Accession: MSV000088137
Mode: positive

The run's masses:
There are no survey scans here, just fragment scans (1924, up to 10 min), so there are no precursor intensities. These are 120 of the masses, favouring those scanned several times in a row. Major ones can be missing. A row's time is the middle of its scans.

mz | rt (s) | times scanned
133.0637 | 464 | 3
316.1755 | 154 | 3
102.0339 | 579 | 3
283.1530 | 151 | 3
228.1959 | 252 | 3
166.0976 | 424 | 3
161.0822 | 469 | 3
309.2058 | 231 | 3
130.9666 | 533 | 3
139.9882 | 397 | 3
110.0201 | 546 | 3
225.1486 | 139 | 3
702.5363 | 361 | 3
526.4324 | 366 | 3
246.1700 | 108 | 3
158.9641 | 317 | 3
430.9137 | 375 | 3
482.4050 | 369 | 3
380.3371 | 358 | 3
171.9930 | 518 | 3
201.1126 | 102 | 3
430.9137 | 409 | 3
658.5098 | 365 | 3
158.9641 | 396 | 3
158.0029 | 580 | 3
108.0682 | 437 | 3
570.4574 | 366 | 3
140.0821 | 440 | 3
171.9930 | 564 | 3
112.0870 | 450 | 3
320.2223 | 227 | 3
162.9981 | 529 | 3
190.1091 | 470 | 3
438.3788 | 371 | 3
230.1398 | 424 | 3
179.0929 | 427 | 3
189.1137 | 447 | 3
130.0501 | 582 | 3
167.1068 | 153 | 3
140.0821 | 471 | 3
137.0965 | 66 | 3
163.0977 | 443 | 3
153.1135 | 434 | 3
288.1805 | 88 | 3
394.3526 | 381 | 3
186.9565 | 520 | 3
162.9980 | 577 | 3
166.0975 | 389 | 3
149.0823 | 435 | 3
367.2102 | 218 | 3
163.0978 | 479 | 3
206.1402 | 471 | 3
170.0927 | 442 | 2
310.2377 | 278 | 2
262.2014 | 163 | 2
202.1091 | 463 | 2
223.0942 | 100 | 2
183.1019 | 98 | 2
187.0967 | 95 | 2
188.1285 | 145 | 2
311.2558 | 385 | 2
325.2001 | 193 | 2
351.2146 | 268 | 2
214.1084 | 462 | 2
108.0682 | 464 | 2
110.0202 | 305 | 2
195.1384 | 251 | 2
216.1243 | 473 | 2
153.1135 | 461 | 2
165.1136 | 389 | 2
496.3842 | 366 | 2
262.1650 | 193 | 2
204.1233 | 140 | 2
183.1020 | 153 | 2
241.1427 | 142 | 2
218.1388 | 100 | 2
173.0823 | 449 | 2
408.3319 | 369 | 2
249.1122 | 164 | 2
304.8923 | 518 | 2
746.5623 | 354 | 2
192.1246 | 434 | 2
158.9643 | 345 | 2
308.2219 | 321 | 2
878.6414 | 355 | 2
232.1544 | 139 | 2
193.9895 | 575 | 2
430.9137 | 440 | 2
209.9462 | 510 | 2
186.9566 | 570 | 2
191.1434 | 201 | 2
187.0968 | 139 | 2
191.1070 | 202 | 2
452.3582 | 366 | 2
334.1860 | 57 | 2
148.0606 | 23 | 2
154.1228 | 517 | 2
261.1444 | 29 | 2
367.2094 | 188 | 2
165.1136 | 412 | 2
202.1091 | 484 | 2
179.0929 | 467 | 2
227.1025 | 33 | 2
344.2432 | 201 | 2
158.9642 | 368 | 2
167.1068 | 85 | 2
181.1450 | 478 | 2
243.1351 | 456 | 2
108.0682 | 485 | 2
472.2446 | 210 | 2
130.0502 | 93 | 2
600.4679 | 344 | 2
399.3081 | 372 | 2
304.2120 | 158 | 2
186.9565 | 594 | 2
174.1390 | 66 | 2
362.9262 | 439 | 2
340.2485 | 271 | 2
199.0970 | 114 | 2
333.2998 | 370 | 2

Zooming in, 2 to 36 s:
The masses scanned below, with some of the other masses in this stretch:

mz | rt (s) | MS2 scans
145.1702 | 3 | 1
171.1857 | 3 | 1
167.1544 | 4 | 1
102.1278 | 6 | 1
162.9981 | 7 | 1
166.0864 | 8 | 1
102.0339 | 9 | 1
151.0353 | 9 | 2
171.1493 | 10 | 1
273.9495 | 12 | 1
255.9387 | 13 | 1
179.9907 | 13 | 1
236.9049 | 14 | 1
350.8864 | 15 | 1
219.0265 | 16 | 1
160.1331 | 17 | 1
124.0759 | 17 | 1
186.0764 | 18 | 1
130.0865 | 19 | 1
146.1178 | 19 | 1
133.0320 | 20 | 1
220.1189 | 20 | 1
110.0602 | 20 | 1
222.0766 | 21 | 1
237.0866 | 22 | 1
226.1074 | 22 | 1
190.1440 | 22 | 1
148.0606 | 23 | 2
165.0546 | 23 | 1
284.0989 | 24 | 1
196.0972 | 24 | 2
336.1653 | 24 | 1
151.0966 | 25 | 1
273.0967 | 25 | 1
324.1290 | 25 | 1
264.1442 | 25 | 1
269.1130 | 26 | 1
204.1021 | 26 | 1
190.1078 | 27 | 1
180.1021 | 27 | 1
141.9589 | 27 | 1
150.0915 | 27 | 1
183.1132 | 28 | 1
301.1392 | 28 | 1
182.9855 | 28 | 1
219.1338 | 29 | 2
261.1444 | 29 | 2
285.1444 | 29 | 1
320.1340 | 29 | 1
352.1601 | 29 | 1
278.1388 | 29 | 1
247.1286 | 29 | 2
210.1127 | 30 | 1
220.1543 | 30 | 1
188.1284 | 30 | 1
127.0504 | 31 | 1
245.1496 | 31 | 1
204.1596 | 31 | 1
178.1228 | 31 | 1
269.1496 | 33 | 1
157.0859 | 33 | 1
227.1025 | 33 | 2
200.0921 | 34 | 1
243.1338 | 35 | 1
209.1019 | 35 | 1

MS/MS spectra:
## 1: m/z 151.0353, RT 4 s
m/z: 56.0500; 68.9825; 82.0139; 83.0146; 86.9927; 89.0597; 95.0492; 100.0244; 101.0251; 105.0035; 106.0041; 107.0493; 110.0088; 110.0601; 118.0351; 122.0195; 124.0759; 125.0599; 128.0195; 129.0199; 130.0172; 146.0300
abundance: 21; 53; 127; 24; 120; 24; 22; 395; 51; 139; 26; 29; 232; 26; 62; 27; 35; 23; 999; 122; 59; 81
Probably not a sample metabolite as such: magnesium adduct ion, MgC5H7N2O2+. (p = 0.79)

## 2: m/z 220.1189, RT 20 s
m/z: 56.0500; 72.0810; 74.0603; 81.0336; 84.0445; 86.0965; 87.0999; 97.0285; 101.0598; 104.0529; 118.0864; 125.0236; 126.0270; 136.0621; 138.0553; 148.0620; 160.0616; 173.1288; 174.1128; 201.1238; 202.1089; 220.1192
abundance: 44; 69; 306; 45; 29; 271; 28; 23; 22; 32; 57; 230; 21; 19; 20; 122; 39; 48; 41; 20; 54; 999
Likely Zeatin, CC(=CCNc1nc[nH]c2ncnc1-2)CO (C10H13N5O, [M+H]+). (p = 0.82). Class: Imidazopyrimidines.
Ranked candidates for C10H13N5O [M+H]+: 0.82 Zeatin, CC(=CCNc1nc[nH]c2ncnc1-2)CO; 0.18 not listed
Peaks: m/z 56.0500 C3H6N+; m/z 72.0810 C4H10N+; m/z 74.0603 C3H8NO+; m/z 81.0336 C5H5O+; m/z 84.0445 C4H6NO+; m/z 136.0621 C5H6N5+ protonated adenine; m/z 148.0620 C6H6N5+ (*CNc1nc[nH]c2ncnc1-2); m/z 160.0616 C7H6N5+ loss of C3H8O; m/z 202.1089 C10H12N5+ loss of H2O; m/z 220.1192 precursor

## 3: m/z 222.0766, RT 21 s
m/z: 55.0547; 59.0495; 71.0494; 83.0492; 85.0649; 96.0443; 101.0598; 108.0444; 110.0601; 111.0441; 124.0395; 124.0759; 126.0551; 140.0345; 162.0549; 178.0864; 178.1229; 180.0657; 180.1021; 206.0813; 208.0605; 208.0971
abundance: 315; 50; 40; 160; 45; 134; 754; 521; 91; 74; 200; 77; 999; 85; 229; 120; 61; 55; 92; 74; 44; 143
C11H12NO4+; most likely C11H11NO4 as [M+H]+. No structure assigned. (p = 0.74).
Peaks: m/z 55.0547 C4H7+; m/z 59.0495 C3H7O+; m/z 71.0494 C4H7O+; m/z 83.0492 C5H7O+; m/z 85.0649 C5H9O+; m/z 96.0443 C5H6NO+; m/z 101.0598 C5H9O2+; m/z 108.0444 C6H6NO+; m/z 110.0601 C6H8NO+; m/z 111.0441 C6H7O2+; m/z 124.0395 C6H6NO2+ loss of C5H6O2; m/z 124.0759 C7H10NO+ loss of C4H2O3; m/z 126.0551 C6H8NO2+ loss of C5H4O2; m/z 140.0345 C6H6NO3+ loss of C5H6O; m/z 162.0549 C9H8NO2+ loss of C2H4O2; m/z 178.0864 C10H12NO2+ loss of CO2; m/z 180.0657 C9H10NO3+ loss of C2H2O; m/z 208.0605 C10H10NO4+ loss of CH2

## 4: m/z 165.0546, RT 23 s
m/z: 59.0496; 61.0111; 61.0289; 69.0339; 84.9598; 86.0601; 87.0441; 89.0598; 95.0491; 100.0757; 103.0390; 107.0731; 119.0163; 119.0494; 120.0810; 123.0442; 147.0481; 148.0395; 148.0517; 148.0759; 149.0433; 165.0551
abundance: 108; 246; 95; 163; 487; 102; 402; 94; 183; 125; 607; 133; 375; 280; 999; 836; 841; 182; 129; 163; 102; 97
Losses from the precursor: C2H2O to 123.0442, CH2O2 to 119.0494. Small ions: 123.0442 C7H7O2+, 100.0757 C5H10NO+, 95.0491 C6H7O+, 89.0598 C4H9O2+, 87.0441 C4H7O2+, 86.0601 C4H8NO+, 69.0339 C4H5O+, 61.0289 C2H5O2+, 59.0496 C3H7O+. No confident formula. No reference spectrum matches.

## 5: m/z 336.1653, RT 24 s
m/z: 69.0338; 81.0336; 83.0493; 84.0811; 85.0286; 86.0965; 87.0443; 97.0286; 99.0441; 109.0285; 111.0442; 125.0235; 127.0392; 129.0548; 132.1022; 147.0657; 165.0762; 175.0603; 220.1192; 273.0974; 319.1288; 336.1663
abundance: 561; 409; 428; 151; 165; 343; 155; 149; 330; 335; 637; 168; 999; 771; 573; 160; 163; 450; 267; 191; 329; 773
Best ion formula, uncertain: C14H26NO8+. (p = 0.86).
Peaks: m/z 69.0338 C4H5O+; m/z 81.0336 C5H5O+; m/z 83.0493 C5H7O+; m/z 85.0286 C4H5O2+; m/z 87.0443 C4H7O2+; m/z 97.0286 C5H5O2+; m/z 99.0441 C5H7O2+; m/z 109.0285 C6H5O2+; m/z 111.0442 C6H7O2+; m/z 125.0235 C6H5O3+; m/z 127.0392 C6H7O3+; m/z 129.0548 C6H9O3+; m/z 147.0657 C6H11O4+; m/z 165.0762 C6H13O5+; m/z 175.0603 C7H11O5+; m/z 273.0974 C12H17O7+; m/z 336.1663 precursor

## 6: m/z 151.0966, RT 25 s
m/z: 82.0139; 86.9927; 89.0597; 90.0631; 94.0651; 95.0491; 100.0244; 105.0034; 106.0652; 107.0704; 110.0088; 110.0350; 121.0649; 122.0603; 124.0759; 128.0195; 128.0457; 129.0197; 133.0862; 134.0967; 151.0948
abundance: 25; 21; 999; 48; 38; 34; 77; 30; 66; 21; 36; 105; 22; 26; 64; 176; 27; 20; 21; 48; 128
Likely Triethylene glycol, OCCOCCOCCO (C6H14O4, [M+H]+). (p = 0.76). Class: Organooxygen compounds.
Ranked candidates for C6H14O4 [M+H]+: 0.76 Triethylene glycol, OCCOCCOCCO; 0.24 not listed
Peaks: m/z 89.0597 C4H9O2+ (*CCOCCO)

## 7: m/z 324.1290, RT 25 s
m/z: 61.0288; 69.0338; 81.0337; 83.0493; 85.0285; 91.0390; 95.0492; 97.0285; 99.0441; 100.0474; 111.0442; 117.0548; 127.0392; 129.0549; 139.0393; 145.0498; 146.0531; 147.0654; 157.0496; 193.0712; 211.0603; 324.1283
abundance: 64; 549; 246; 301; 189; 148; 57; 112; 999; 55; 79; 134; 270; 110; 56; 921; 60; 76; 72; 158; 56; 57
C12H22NO9+; most likely C12H18O9 as [M+NH4]+. No structure assigned. (p = 0.81).
Peaks: m/z 61.0288 C2H5O2+; m/z 69.0338 C4H5O+; m/z 81.0337 C5H5O+; m/z 83.0493 C5H7O+; m/z 85.0285 C4H5O2+; m/z 91.0390 C3H7O3+; m/z 95.0492 C6H7O+; m/z 97.0285 C5H5O2+; m/z 99.0441 C5H7O2+; m/z 111.0442 C6H7O2+; m/z 117.0548 C5H9O3+; m/z 127.0392 C6H7O3+; m/z 129.0549 C6H9O3+; m/z 139.0393 C7H7O3+; m/z 145.0498 C6H9O4+; m/z 147.0654 C6H11O4+; m/z 157.0496 C7H9O4+; m/z 193.0712 C7H13O6+; m/z 211.0603 C10H11O5+; m/z 324.1283 precursor

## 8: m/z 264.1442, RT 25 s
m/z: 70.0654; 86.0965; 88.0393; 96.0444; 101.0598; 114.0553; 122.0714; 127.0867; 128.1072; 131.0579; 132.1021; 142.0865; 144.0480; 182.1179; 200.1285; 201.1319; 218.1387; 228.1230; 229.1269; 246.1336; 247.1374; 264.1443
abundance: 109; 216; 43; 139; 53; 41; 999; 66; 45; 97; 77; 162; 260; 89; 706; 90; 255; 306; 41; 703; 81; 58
C11H22NO6+; most likely C11H21NO6 as [M+H]+. No structure assigned. (p = 0.96).
Peaks: m/z 70.0654 C4H8N+; m/z 86.0965 C5H12N+; m/z 88.0393 C3H6NO2+; m/z 96.0444 C5H6NO+; m/z 101.0598 C5H9O2+; m/z 114.0553 C5H8NO2+; m/z 128.1072 C7H14NO+; m/z 132.1021 C6H14NO2+; m/z 142.0865 C7H12NO2+; m/z 182.1179 C10H16NO2+; m/z 200.1285 C10H18NO3+ loss of CH2O2 + H2O; m/z 218.1387 C10H20NO4+ loss of CH2O2; m/z 228.1230 C11H18NO4+ loss of 2 H2O; m/z 246.1336 C11H20NO5+ loss of H2O; m/z 264.1443 precursor

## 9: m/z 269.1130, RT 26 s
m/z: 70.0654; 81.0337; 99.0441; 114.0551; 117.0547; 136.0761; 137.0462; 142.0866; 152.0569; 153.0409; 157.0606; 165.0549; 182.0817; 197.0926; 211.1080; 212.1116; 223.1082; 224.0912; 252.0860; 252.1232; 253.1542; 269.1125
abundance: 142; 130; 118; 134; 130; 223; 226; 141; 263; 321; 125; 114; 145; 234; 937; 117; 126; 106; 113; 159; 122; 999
Likely Ser-Tyr, NC(CO)C(=O)NC(Cc1ccc(O)cc1)C(=O)O or a close isomer (C12H16N2O5, [M+H]+). (p = 0.81). Class: Carboxylic acids and derivatives.
Ranked candidates for C12H16N2O5 [M+H]+: 0.34 Ser-Tyr, NC(CO)C(=O)NC(Cc1ccc(O)cc1)C(=O)O; 0.66 not listed
Peaks: m/z 70.0654 C4H8N+; m/z 81.0337 C5H5O+; m/z 99.0441 C5H7O2+; m/z 114.0551 C5H8NO2+; m/z 117.0547 C5H9O3+; m/z 136.0761 C8H10NO+; m/z 142.0866 C7H12NO2+; m/z 157.0606 C6H9N2O3+; m/z 165.0549 C9H9O3+; m/z 182.0817 C9H12NO3+ loss of C3H5NO2; m/z 197.0926 C9H13N2O3+ loss of C3H4O2; m/z 211.1080 C10H15N2O3+ loss of C2H2O2; m/z 223.1082 C11H15N2O3+ loss of CH2O2; m/z 224.0912 C11H14NO4+ loss of CH3NO; m/z 252.0860 C12H14NO5+ loss of NH3; m/z 269.1125 precursor

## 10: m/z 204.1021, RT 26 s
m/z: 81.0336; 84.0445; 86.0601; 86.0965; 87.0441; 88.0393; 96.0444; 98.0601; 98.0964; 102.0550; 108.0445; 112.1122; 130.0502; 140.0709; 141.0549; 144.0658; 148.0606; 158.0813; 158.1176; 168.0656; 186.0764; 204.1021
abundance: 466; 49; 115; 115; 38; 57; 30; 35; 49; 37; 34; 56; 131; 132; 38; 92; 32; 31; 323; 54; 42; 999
Best ion formula, uncertain: C12H14NO2+. This scan alone may not settle the call.

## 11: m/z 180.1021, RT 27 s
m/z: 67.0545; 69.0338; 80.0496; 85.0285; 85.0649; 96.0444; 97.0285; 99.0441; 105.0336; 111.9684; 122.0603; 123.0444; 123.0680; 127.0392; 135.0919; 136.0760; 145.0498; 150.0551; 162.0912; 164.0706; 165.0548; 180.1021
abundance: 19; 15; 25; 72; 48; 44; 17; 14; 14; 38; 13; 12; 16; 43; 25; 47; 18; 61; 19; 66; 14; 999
Losses from the precursor: H2O to 162.0912. Tentative formulas, best first: C10H14NO2+ 0.87. The first would be C10H13NO2 as [M+H]+. Assuming C10H14NO2+: assigned ions: 164.0706 C9H10NO2+, 162.0912 C10H12NO+, 150.0551 C8H8NO2+, 136.0760 C8H10NO+, 123.0444 C7H7O2+, 122.0603 C7H8NO+, 105.0336 C7H5O+, 99.0441 C5H7O2+, 97.0285 C5H5O2+, 96.0444 C5H6NO+, 85.0649 C5H9O+, 85.0285 C4H5O2+, 80.0496 C5H6N+, 69.0338 C4H5O+, 67.0545 C5H7+. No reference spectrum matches.

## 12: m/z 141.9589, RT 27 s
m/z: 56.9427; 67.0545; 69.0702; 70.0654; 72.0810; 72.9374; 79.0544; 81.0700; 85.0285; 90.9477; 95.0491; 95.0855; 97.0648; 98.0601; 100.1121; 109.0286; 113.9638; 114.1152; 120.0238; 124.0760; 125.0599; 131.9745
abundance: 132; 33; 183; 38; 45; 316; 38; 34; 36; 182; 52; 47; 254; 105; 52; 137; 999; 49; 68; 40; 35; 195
Probably not a sample metabolite as such: iron adduct ion, FeC3H4NO2+. (p = 0.97)

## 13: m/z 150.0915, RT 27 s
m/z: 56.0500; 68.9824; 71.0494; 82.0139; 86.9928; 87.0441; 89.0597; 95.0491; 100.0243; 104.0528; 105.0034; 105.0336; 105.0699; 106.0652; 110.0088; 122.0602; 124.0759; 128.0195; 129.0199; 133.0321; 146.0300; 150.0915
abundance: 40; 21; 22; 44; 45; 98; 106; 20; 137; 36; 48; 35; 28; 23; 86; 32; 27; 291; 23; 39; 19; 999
The ion is C9H12NO+. This ion alone may not settle the call.

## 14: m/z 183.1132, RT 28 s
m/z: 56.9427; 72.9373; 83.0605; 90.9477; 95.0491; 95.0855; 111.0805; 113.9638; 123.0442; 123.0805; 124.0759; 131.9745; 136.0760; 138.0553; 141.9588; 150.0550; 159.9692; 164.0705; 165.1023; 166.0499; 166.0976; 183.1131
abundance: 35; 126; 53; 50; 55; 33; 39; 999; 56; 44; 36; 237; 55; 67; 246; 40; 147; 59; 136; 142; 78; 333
Best ion formula, uncertain: C9H15N2O2+. This ion alone may not settle the call. Some main peaks are unassigned, so the spectrum may be mixed.

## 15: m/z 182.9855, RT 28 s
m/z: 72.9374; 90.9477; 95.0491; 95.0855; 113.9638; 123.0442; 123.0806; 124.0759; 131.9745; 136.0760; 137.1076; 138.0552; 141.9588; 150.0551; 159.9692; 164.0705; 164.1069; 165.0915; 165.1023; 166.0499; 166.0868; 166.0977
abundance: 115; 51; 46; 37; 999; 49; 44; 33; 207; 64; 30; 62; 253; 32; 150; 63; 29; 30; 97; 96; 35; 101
Reads as inorganic or metal-containing ion. (p = 0.80)

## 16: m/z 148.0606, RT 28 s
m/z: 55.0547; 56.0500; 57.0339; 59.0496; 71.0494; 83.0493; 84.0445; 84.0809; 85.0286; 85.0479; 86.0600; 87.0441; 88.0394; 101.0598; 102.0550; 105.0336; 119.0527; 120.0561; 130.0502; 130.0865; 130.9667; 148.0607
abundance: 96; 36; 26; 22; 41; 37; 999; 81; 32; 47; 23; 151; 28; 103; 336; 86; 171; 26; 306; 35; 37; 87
Likely glutamic acid, NC(CCC(=O)O)C(=O)O (C5H9NO4, [M+H]+). (p = 0.89). Class: Carboxylic acids and derivatives.
Ranked candidates for C5H9NO4 [M+H]+: 0.89 glutamic acid, NC(CCC(=O)O)C(=O)O; 0.11 not listed
Peaks: m/z 55.0547 C4H7+ loss of CH3NO4; m/z 71.0494 C4H7O+ loss of CH3NO3; m/z 84.0445 C4H6NO+ loss of CH2O2 + H2O; m/z 87.0441 C4H7O2+ loss of CH3NO2; m/z 102.0550 C4H8NO2+ loss of CH2O2; m/z 130.0502 C5H8NO3+ loss of H2O; m/z 148.0607 precursor

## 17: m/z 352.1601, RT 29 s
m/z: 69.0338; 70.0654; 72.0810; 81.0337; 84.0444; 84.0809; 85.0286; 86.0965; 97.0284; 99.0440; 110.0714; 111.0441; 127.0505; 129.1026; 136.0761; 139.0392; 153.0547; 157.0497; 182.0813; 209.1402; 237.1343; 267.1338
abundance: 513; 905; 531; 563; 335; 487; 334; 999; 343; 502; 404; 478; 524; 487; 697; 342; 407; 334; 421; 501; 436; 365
Best ion formula, uncertain: C14H26NO9+. (p = 0.54).
Peaks: m/z 69.0338 C4H5O+; m/z 81.0337 C5H5O+; m/z 85.0286 C4H5O2+; m/z 97.0284 C5H5O2+; m/z 99.0440 C5H7O2+; m/z 111.0441 C6H7O2+; m/z 139.0392 C7H7O3+; m/z 153.0547 C8H9O3+; m/z 157.0497 C7H9O4+; m/z 182.0813 C9H12NO3+; m/z 237.1343 C10H21O6+

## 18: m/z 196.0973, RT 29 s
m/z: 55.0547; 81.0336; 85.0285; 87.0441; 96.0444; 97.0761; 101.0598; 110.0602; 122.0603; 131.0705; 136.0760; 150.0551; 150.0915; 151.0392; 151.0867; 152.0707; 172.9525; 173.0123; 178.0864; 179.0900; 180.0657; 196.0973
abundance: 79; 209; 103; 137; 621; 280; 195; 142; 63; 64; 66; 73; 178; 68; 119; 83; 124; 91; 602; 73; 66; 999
C10H14NO3+; most likely C10H13NO3 as [M+H]+. No structure assigned. (p = 0.72).
Peaks: m/z 55.0547 C4H7+; m/z 81.0336 C5H5O+; m/z 85.0285 C4H5O2+; m/z 87.0441 C4H7O2+; m/z 96.0444 C5H6NO+; m/z 101.0598 C5H9O2+ loss of C5H5NO; m/z 110.0602 C6H8NO+ loss of C4H6O2; m/z 122.0603 C7H8NO+ loss of C3H6O2; m/z 131.0705 C6H11O3+ loss of C4H3N; m/z 136.0760 C8H10NO+ loss of C2H4O2; m/z 150.0551 C8H8NO2+ loss of C2H6O; m/z 150.0915 C9H12NO+ loss of CH2O2; m/z 151.0392 C8H7O3+ loss of C2H7N; m/z 152.0707 C8H10NO2+ loss of C2H4O; m/z 178.0864 C10H12NO2+ loss of H2O; m/z 180.0657 C9H10NO3+ loss of CH4; m/z 196.0973 precursor

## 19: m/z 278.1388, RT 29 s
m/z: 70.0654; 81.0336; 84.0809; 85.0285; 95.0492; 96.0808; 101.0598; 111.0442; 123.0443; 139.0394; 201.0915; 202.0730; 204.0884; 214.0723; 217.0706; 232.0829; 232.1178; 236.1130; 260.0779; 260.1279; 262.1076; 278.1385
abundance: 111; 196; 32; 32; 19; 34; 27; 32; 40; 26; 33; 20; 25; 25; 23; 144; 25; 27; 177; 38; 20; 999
The ion is C15H20NO4+. This scan alone may not settle the call. (p = 0.96).
Peaks: m/z 70.0654 C4H8N+; m/z 81.0336 C5H5O+; m/z 84.0809 C5H10N+; m/z 85.0285 C4H5O2+; m/z 95.0492 C6H7O+; m/z 96.0808 C6H10N+; m/z 101.0598 C5H9O2+; m/z 111.0442 C6H7O2+; m/z 123.0443 C7H7O2+; m/z 139.0394 C7H7O3+; m/z 201.0915 C13H13O2+ loss of C2H7NO2; m/z 260.1279 C15H18NO3+ loss of H2O; m/z 262.1076 C14H16NO4+ loss of CH4; m/z 278.1385 precursor

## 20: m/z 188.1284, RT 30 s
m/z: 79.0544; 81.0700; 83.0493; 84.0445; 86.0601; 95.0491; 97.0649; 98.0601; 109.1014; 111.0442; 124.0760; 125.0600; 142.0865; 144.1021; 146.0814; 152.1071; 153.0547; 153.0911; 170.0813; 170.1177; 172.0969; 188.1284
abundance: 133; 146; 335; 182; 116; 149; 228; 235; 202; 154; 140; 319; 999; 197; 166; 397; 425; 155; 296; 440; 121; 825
C9H18NO3+; most likely C9H17NO3 as [M+H]+. No structure assigned. (p = 0.81).
Ranked candidates for C9H17NO3 [M+H]+: 0.14 8-amino-7-oxononanoic acid, CC(N)C(=O)CCCCCC(=O)O; 0.86 not listed
Peaks: m/z 79.0544 C6H7+; m/z 81.0700 C6H9+; m/z 83.0493 C5H7O+; m/z 84.0445 C4H6NO+; m/z 86.0601 C4H8NO+; m/z 95.0491 C6H7O+; m/z 97.0649 C6H9O+ loss of C3H9NO2; m/z 98.0601 C5H8NO+ loss of C4H10O2; m/z 109.1014 C8H13+ loss of CH5NO3; m/z 111.0442 C6H7O2+; m/z 124.0760 C7H10NO+; m/z 125.0600 C7H9O2+; m/z 142.0865 C7H12NO2+ loss of C2H6O; m/z 144.1021 C7H14NO2+ loss of C2H4O; m/z 146.0814 C6H12NO3+ loss of C3H6; m/z 152.1071 C9H14NO+ loss of 2 H2O; m/z 153.0911 C9H13O2+ loss of H2O + NH3; m/z 170.1177 C9H16NO2+ loss of H2O; m/z 172.0969 C8H14NO3+ loss of CH4; m/z 188.1284 precursor

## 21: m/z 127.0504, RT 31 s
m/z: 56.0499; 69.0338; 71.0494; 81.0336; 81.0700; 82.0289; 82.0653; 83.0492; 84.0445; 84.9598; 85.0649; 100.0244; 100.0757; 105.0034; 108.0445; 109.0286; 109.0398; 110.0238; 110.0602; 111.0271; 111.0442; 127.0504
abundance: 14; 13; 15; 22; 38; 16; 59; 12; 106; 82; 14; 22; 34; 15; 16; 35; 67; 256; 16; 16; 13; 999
Likely Thymine, Cc1cnc(O)nc1O (C5H6N2O2, [M+H]+). (p = 0.84). Class: Diazines.
Ranked candidates for C5H6N2O2 [M+H]+: 0.84 Thymine, Cc1cnc(O)nc1O; 0.16 not listed
Peaks: m/z 56.0499 C3H6N+ loss of C2HNO2; m/z 69.0338 C4H5O+ loss of CH2N2O; m/z 71.0494 C4H7O+ loss of CN2O; m/z 82.0289 C4H4NO+ loss of CH3NO; m/z 84.0445 C4H6NO+ loss of HNCO; m/z 109.0398 C5H5N2O+ loss of H2O; m/z 110.0238 C5H4NO2+ loss of NH3; m/z 127.0504 precursor

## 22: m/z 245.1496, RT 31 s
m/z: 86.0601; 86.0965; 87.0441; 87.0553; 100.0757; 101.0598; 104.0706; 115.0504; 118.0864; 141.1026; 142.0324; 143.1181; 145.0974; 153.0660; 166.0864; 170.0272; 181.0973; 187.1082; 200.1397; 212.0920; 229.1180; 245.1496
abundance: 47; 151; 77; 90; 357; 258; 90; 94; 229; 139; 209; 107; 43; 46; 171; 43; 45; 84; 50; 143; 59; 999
The ion is C11H21N2O4+. (p = 0.95). Class: Carboxylic acids and derivatives. This scan alone may not settle the call.
Peaks: m/z 86.0601 C4H8NO+; m/z 86.0965 C5H12N+; m/z 87.0441 C4H7O2+; m/z 87.0553 C3H7N2O+; m/z 100.0757 C5H10NO+; m/z 101.0598 C5H9O2+; m/z 104.0706 C4H10NO2+; m/z 115.0504 C4H7N2O2+; m/z 118.0864 C5H12NO2+; m/z 141.1026 C7H13N2O+; m/z 143.1181 C7H15N2O+; m/z 145.0974 C6H13N2O2+; m/z 166.0864 C9H12NO2+; m/z 181.0973 C9H13N2O2+; m/z 187.1082 C8H15N2O3+ loss of C3H6O; m/z 229.1180 C10H17N2O4+ loss of CH4; m/z 245.1496 precursor

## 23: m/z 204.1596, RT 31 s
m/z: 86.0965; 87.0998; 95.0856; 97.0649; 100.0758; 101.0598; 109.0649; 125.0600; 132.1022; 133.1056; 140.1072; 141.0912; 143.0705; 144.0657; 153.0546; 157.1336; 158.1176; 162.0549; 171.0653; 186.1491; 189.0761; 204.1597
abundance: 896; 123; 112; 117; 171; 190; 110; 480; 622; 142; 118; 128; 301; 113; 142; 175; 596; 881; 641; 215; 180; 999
C10H22NO3+; most likely C10H21NO3 as [M+H]+. No structure assigned. (p = 0.80).
Peaks: m/z 86.0965 C5H12N+; m/z 95.0856 C7H11+; m/z 97.0649 C6H9O+; m/z 100.0758 C5H10NO+; m/z 101.0598 C5H9O2+; m/z 109.0649 C7H9O+; m/z 132.1022 C6H14NO2+ loss of C4H8O; m/z 140.1072 C8H14NO+; m/z 141.0912 C8H13O2+; m/z 158.1176 C8H16NO2+ loss of C2H6O; m/z 186.1491 C10H20NO2+ loss of H2O; m/z 204.1597 precursor

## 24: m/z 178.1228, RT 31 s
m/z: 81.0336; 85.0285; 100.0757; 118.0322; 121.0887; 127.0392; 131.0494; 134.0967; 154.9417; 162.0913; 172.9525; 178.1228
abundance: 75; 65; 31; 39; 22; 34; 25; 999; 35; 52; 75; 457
C11H16NO+; most likely C11H15NO as [M+H]+. No structure assigned. (p = 0.76).
Peaks: m/z 81.0336 C5H5O+ loss of C6H11N; m/z 134.0967 C9H12N+ loss of C2H4O; m/z 162.0913 C10H12NO+ loss of CH4; m/z 178.1228 precursor

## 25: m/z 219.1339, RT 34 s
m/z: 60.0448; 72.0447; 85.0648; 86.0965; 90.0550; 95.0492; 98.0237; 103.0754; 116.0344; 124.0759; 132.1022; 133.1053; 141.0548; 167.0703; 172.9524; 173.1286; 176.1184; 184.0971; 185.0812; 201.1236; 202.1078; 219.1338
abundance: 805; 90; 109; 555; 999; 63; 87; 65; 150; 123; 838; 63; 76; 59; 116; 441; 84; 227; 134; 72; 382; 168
Tentatively Serylleucine, CC(C)CC(NC(=O)C(N)CO)C(=O)O or a related isomer (C9H18N2O4, [M+H]+). (p = 0.63).
Ranked candidates for C9H18N2O4 [M+H]+: 0.19 Serylleucine, CC(C)CC(NC(=O)C(N)CO)C(=O)O; 0.19 Ser-Ile, CCC(C)C(NC(=O)C(N)CO)C(=O)O; 0.62 not listed
Peaks: m/z 60.0448 C2H6NO+; m/z 72.0447 C3H6NO+; m/z 85.0648 C5H9O+; m/z 86.0965 C5H12N+; m/z 90.0550 C3H8NO2+; m/z 95.0492 C6H7O+; m/z 98.0237 C4H4NO2+; m/z 103.0754 C5H11O2+; m/z 116.0344 C4H6NO3+; m/z 124.0759 C7H10NO+; m/z 132.1022 C6H14NO2+ loss of C3H5NO2; m/z 141.0548 C7H9O3+; m/z 173.1286 C8H17N2O2+ loss of CH2O2; m/z 184.0971 C9H14NO3+ loss of H2O + NH3; m/z 201.1236 C9H17N2O3+ loss of H2O; m/z 202.1078 C9H16NO4+ loss of NH3; m/z 219.1338 precursor

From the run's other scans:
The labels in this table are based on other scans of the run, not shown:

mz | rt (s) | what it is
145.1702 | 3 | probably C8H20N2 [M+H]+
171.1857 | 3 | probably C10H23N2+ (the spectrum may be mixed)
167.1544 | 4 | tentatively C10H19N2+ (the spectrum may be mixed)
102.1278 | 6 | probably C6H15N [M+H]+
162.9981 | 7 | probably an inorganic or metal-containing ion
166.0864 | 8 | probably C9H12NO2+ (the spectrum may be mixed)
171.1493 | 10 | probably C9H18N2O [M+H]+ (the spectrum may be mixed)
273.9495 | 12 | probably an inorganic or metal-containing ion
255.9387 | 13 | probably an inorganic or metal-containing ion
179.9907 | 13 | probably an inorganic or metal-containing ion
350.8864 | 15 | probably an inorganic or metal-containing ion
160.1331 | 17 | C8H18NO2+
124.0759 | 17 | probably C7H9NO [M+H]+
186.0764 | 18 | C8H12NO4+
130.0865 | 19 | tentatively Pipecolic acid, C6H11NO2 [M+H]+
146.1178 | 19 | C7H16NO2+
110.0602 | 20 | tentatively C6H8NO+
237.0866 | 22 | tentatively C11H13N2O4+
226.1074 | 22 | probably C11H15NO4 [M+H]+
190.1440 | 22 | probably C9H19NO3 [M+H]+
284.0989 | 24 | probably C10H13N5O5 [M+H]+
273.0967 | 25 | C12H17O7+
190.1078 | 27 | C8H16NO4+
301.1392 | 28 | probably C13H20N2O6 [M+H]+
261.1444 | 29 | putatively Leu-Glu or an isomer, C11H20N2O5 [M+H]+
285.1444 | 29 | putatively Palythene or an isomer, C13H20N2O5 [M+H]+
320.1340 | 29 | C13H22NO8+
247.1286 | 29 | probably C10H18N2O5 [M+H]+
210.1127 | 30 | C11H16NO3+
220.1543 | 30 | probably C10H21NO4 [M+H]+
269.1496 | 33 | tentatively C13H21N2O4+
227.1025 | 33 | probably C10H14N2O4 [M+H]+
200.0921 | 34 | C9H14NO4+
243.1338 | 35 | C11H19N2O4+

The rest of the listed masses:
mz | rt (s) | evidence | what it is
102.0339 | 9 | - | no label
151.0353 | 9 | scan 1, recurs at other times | probably a magnesium adduct ion (perhaps background, or a peak's tail)
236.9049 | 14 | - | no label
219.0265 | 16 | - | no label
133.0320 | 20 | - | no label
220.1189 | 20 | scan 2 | likely Zeatin, C10H13N5O [M+H]+
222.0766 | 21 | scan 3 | probably C11H11NO4 [M+H]+
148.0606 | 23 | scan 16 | likely glutamic acid, C5H9NO4 [M+H]+
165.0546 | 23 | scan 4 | no label
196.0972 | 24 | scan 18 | probably C10H13NO3 [M+H]+
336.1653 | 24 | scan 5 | tentatively C14H26NO8+
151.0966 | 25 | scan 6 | likely Triethylene glycol, C6H14O4 [M+H]+, usually a lab contaminant
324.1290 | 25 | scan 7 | probably C12H18O9 [M+NH4]+
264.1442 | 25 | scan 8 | probably C11H21NO6 [M+H]+
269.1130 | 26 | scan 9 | likely Ser-Tyr or an isomer, C12H16N2O5 [M+H]+
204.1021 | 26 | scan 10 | tentatively C12H14NO2+
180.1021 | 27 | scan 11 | no label
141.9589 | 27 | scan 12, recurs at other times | probably an iron adduct ion (perhaps background, or a peak's tail)
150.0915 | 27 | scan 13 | probably C9H12NO+
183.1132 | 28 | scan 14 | tentatively C9H15N2O2+ (the spectrum may be mixed)
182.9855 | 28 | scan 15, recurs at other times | probably an inorganic or metal-containing ion (perhaps background, or a peak's tail)
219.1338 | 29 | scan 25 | tentatively Serylleucine or an isomer, C9H18N2O4 [M+H]+
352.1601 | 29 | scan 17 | tentatively C14H26NO9+
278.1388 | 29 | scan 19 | probably C15H20NO4+
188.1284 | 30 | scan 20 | probably C9H17NO3 [M+H]+
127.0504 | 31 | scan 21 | likely Thymine, C5H6N2O2 [M+H]+
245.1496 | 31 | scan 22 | probably C11H21N2O4+
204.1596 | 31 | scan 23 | probably C10H21NO3 [M+H]+
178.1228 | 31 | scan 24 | probably C11H15NO [M+H]+
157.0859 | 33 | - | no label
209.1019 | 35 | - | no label